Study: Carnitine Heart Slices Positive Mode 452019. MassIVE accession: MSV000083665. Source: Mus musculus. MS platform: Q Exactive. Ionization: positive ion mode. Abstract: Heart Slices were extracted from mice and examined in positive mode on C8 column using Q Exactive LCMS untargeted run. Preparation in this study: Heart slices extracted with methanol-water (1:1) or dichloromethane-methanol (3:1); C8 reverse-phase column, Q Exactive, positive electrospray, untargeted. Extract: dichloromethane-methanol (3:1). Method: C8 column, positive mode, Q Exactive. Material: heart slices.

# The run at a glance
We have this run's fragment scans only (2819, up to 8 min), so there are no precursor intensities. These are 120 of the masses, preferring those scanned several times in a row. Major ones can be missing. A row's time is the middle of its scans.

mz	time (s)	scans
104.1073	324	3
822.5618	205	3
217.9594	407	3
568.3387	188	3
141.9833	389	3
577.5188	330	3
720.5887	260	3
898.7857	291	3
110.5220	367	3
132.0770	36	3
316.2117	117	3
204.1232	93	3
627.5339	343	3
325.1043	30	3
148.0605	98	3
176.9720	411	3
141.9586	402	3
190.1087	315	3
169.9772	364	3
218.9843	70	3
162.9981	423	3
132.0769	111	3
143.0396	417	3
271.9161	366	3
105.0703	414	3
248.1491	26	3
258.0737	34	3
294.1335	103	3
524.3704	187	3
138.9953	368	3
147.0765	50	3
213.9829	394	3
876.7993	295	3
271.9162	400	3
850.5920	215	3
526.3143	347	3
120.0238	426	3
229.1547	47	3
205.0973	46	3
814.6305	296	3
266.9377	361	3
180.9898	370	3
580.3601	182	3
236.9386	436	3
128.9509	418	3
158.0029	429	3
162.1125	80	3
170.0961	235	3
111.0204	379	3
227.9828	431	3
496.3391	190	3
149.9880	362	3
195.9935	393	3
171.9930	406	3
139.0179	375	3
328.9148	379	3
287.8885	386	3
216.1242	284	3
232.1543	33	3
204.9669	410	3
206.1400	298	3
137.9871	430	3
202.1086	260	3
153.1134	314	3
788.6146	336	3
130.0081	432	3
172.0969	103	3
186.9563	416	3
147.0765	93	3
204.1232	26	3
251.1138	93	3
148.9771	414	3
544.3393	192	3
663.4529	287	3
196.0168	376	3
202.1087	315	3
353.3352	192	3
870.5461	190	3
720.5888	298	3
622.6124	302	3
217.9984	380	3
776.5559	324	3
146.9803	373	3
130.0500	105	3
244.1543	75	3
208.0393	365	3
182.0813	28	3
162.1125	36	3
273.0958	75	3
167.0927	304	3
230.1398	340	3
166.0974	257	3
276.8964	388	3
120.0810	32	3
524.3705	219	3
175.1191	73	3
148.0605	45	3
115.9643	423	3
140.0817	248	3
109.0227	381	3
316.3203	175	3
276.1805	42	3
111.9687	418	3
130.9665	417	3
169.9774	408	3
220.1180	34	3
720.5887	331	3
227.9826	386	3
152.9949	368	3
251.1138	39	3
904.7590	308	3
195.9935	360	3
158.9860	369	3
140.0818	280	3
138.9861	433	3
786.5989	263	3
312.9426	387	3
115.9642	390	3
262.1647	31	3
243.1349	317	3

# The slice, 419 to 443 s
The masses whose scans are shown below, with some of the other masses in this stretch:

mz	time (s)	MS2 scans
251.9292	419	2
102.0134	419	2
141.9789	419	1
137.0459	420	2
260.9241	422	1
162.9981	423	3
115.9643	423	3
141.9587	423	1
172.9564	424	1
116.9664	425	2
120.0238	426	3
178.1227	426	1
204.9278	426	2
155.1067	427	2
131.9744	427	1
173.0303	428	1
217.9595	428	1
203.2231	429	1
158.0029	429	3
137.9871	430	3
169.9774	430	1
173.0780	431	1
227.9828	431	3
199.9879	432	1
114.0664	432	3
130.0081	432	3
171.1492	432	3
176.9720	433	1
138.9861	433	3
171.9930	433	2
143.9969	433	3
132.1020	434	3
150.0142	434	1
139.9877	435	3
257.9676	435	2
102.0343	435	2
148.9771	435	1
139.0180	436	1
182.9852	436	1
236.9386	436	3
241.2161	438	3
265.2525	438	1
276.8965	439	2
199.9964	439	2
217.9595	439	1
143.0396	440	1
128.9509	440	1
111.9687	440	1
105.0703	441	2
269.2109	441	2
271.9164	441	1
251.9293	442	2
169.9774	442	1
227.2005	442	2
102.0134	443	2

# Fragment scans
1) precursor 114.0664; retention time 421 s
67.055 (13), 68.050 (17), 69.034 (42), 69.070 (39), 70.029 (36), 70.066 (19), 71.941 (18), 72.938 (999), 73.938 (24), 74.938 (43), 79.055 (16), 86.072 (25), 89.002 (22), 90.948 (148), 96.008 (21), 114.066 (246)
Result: Tentative composition C4H8N3O+. Much of the strong signal is not assigned to this ion.

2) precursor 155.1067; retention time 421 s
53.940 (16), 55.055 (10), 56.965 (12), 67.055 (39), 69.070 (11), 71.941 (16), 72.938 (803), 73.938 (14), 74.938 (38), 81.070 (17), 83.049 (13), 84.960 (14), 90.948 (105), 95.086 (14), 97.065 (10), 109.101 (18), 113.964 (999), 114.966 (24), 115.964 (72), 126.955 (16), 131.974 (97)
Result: C9H15O2+; most likely C9H14O2 as [M+H]+. No structure assigned. Much of the strong signal is not assigned to this ion.

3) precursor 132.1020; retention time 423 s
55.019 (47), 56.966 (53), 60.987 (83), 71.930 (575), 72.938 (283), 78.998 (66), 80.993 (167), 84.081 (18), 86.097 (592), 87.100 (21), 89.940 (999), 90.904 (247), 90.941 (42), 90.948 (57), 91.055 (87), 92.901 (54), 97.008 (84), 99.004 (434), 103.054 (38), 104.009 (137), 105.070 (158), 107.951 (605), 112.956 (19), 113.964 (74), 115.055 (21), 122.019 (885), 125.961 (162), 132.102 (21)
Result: C6H14NO2+; most likely C6H13NO2 as [M+H]+. No structure assigned. Much of the strong signal is not assigned to this ion.

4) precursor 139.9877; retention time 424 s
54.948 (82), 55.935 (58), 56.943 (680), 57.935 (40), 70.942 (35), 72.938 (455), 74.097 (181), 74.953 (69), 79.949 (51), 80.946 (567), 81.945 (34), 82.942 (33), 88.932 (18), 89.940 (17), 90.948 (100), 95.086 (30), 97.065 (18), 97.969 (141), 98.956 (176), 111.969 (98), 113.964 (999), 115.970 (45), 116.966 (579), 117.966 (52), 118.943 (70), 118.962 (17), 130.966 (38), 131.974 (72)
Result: Reads as inorganic or metal-containing ion. (p = 0.80)

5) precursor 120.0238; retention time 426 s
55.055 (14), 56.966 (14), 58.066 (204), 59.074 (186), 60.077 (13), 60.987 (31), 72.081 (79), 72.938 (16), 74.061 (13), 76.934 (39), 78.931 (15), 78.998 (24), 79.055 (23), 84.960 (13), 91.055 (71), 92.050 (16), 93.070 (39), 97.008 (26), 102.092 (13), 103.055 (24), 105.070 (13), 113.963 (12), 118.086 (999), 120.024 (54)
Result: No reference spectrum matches. Formula: undetermined.

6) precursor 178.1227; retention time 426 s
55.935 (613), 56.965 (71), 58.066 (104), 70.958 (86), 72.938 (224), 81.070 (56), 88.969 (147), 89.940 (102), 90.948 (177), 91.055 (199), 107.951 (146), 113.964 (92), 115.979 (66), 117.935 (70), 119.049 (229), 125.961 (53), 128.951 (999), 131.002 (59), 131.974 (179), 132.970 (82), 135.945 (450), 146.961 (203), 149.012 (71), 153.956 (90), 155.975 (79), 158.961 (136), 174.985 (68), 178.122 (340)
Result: Composition C11H16NO+; not identified further. A better scan would help confirm this. Much of the strong signal is not assigned to this ion.

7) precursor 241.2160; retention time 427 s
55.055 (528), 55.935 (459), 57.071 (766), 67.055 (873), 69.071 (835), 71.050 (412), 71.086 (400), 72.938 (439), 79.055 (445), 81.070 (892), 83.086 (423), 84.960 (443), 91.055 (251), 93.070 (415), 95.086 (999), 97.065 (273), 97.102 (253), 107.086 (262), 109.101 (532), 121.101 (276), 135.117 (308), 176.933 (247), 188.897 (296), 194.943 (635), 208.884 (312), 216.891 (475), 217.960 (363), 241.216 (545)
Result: Tentatively the lipid FA 15:1 (C15H28O2, [M+H]+). (p = 0.58).
Peak assignments: 55.055 = C4H7+ | 57.071 = C4H9+ | 67.055 = C5H7+ | 69.071 = C5H9+ | 71.050 = C4H7O+ | 71.086 = C5H11+ | 79.055 = C6H7+ | 81.070 = C6H9+ | 83.086 = C6H11+ | 91.055 = C7H7+ | 93.070 = C7H9+ | 95.086 = C7H11+ | 97.065 = C6H9O+ | 97.102 = C7H13+ | 107.086 = C8H11+ | 109.101 = C8H13+ | 121.101 = C9H13+ | 241.216 = precursor

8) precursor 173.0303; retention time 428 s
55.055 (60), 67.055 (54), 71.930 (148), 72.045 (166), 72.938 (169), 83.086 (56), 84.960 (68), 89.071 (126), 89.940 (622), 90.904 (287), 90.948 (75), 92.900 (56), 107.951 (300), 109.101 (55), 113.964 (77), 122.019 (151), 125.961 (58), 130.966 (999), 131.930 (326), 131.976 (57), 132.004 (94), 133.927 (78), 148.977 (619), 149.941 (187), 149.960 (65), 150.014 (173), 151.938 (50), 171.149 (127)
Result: Reads as inorganic or metal-containing ion. (p = 0.80)

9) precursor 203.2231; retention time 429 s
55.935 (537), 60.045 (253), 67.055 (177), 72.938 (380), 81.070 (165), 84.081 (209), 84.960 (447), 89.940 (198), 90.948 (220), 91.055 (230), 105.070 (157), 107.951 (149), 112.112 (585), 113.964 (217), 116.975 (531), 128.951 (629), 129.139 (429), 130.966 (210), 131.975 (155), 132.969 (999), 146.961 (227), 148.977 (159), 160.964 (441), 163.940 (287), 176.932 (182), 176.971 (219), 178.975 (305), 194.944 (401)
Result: Composition C10H27N4+; not identified further. Much of the strong signal is not assigned to this ion.

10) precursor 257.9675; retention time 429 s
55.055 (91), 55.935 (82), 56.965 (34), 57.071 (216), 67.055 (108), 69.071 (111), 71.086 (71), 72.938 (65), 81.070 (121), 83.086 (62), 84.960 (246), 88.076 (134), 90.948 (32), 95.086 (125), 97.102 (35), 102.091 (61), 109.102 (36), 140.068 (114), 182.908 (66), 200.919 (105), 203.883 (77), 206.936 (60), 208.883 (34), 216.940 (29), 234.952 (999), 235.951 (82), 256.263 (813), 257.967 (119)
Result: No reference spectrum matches. Formula: undetermined. Fragments with one fitting formula: 57.071 C4H9+, 55.055 C4H7+.

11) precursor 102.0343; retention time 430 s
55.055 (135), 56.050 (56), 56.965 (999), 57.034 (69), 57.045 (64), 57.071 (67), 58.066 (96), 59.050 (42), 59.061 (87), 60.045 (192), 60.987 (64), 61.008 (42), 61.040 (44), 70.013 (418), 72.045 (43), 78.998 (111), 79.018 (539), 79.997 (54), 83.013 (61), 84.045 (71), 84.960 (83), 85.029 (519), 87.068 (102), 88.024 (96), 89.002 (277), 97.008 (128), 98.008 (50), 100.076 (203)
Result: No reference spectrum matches. Formula: undetermined.

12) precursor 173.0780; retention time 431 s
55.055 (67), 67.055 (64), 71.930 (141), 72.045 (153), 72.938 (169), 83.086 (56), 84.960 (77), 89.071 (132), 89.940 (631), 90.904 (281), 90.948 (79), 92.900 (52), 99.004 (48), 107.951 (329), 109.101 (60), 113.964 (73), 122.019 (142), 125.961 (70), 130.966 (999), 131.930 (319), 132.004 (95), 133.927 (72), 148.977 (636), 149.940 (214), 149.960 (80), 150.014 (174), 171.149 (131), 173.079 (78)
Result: Tentative composition C6H14NaO4+. The call may need more than this one scan. Much of the strong signal is not assigned to this ion.

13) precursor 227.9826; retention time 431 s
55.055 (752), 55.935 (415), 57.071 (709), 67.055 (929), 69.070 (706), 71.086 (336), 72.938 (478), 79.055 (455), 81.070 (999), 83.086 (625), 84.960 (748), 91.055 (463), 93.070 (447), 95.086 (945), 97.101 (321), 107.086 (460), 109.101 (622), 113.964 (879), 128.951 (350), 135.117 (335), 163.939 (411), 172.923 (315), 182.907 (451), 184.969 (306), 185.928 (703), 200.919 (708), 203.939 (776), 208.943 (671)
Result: Likely iron adduct ion: FeC6H8N2O4+. A better scan would help confirm this. (p = 0.80)

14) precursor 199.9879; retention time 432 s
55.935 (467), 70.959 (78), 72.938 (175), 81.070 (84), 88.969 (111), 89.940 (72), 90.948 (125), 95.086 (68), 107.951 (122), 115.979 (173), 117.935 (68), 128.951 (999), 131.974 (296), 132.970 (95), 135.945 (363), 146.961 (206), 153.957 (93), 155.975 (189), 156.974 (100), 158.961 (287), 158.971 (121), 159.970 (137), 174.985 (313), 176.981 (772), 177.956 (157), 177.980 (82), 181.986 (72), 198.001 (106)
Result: Reads as inorganic or metal-containing ion. (p = 0.80)

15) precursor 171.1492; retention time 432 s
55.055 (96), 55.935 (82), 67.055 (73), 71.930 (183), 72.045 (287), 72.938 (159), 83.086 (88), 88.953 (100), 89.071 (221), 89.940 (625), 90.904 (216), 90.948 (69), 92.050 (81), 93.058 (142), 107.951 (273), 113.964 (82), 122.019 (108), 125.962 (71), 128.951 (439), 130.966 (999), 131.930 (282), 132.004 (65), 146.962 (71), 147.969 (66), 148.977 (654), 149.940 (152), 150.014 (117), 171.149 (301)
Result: Tentative composition C9H19N2O+. The call may need more than this one scan. Much of the strong signal is not assigned to this ion.

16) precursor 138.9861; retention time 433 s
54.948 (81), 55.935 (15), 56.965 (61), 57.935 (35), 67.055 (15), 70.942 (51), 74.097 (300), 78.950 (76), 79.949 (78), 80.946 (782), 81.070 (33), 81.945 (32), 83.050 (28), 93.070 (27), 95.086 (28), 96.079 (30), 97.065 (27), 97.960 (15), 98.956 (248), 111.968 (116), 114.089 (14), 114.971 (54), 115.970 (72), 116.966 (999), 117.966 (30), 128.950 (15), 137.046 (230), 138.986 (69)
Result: Reads as inorganic or metal-containing ion. (p = 0.80)

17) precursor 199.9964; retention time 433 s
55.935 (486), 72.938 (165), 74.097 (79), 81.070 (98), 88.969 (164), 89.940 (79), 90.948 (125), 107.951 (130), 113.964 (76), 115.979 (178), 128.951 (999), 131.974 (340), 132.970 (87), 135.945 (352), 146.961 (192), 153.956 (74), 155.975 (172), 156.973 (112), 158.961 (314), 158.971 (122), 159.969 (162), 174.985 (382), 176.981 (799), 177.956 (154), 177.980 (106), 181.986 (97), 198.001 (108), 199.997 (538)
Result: Reads as inorganic or metal-containing ion. (p = 0.80)

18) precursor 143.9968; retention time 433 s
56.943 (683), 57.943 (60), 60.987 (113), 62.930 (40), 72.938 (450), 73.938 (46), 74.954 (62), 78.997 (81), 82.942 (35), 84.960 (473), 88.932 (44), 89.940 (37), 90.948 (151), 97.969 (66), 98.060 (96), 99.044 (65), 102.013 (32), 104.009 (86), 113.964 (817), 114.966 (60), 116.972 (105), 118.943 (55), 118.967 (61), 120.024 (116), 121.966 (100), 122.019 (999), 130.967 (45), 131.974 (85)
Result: Reads as inorganic or metal-containing ion. (p = 0.80)

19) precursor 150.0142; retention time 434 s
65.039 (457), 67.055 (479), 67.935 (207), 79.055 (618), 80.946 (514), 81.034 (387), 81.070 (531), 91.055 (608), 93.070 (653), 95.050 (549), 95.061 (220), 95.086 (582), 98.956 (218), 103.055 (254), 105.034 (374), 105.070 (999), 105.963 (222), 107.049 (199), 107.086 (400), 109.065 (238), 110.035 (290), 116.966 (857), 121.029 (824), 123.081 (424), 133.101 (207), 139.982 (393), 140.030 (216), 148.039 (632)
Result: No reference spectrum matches. Formula: undetermined.

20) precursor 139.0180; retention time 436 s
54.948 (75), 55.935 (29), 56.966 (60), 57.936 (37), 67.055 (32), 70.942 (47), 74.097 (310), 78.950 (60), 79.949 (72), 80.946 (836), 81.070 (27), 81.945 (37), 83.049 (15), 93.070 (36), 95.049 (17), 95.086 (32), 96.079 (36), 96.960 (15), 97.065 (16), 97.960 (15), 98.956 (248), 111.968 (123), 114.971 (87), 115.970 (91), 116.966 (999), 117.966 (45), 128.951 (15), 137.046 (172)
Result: Reads as inorganic or metal-containing ion. (p = 0.80)

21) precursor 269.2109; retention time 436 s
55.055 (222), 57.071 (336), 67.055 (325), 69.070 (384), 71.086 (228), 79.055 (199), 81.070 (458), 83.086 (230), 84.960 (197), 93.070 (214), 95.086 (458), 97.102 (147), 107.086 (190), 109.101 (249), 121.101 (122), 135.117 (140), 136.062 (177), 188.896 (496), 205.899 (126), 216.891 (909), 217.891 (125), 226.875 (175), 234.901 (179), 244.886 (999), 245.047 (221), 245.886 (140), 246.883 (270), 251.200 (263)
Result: Composition C16H29O3+; not identified further. (p = 0.97).
Peak assignments: 55.055 = C4H7+ | 57.071 = C4H9+ | 67.055 = C5H7+ | 69.070 = C5H9+ | 71.086 = C5H11+ | 79.055 = C6H7+ | 81.070 = C6H9+ | 83.086 = C6H11+ | 93.070 = C7H9+ | 95.086 = C7H11+ | 97.102 = C7H13+ | 107.086 = C8H11+ | 109.101 = C8H13+ | 121.101 = C9H13+ | 135.117 = C10H15+ | 251.200 = C16H27O2+ loss of H2O

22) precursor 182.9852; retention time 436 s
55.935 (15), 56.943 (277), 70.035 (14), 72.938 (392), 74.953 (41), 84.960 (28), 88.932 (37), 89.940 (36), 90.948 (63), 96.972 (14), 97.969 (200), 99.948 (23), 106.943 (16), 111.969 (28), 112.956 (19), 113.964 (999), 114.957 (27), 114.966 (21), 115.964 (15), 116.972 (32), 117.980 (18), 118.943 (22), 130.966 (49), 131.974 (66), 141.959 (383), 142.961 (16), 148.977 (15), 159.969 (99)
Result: Reads as inorganic or metal-containing ion. (p = 0.80)

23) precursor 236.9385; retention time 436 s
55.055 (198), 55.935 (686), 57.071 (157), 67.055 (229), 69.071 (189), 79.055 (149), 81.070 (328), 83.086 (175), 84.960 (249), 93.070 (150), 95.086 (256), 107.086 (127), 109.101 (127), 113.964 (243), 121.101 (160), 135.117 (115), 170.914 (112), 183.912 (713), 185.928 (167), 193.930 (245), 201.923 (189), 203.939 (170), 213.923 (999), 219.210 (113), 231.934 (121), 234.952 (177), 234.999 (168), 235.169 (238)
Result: Reads as inorganic or metal-containing ion. A better scan would help confirm this. (p = 0.78)

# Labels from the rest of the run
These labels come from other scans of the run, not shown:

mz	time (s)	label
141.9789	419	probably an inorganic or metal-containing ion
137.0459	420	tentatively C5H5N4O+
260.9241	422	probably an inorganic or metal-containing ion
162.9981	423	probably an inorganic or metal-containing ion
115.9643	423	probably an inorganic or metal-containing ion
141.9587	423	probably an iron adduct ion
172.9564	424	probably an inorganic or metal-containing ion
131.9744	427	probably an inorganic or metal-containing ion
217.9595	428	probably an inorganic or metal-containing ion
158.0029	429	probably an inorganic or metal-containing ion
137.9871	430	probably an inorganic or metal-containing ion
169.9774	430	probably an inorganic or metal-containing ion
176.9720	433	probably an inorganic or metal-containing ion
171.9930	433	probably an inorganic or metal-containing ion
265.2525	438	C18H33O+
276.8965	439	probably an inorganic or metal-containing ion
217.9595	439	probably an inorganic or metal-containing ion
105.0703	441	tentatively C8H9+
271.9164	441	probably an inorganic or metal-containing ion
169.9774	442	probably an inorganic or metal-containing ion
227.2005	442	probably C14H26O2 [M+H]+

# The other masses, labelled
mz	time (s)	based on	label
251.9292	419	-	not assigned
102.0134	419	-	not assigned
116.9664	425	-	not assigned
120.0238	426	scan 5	not assigned
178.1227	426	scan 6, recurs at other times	probably C11H16NO+ (the spectrum may be mixed) (perhaps background, or a peak's tail)
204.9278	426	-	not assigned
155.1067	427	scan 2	probably C9H14O2 [M+H]+ (the spectrum may be mixed)
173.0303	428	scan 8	probably an inorganic or metal-containing ion
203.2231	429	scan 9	probably C10H27N4+ (the spectrum may be mixed)
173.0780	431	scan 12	tentatively C6H14NaO4+ (the spectrum may be mixed)
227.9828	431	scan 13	probably an iron adduct ion
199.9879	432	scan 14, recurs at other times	probably an inorganic or metal-containing ion (perhaps background, or a peak's tail)
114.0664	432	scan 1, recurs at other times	tentatively C4H8N3O+ (the spectrum may be mixed) (perhaps background, or a peak's tail)
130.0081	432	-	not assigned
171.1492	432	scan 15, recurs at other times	tentatively C9H19N2O+ (the spectrum may be mixed) (perhaps background, or a peak's tail)
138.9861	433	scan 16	probably an inorganic or metal-containing ion
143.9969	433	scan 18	probably an inorganic or metal-containing ion
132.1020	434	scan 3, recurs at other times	probably C6H13NO2 [M+H]+ (the spectrum may be mixed) (perhaps background, or a peak's tail)
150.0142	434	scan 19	not assigned
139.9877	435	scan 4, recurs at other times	probably an inorganic or metal-containing ion (perhaps background, or a peak's tail)
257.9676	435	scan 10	not assigned
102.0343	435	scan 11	not assigned
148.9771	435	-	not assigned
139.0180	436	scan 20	probably an inorganic or metal-containing ion
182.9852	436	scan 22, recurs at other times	probably an inorganic or metal-containing ion (perhaps background, or a peak's tail)
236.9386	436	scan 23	probably an inorganic or metal-containing ion
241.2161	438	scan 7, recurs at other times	tentatively FA 15:1, C15H28O2 [M+H]+ (perhaps background, or a peak's tail)
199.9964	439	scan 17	probably an inorganic or metal-containing ion
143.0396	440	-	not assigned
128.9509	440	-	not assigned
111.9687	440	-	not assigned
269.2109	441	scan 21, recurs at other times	C16H29O3+ (perhaps background, or a peak's tail)
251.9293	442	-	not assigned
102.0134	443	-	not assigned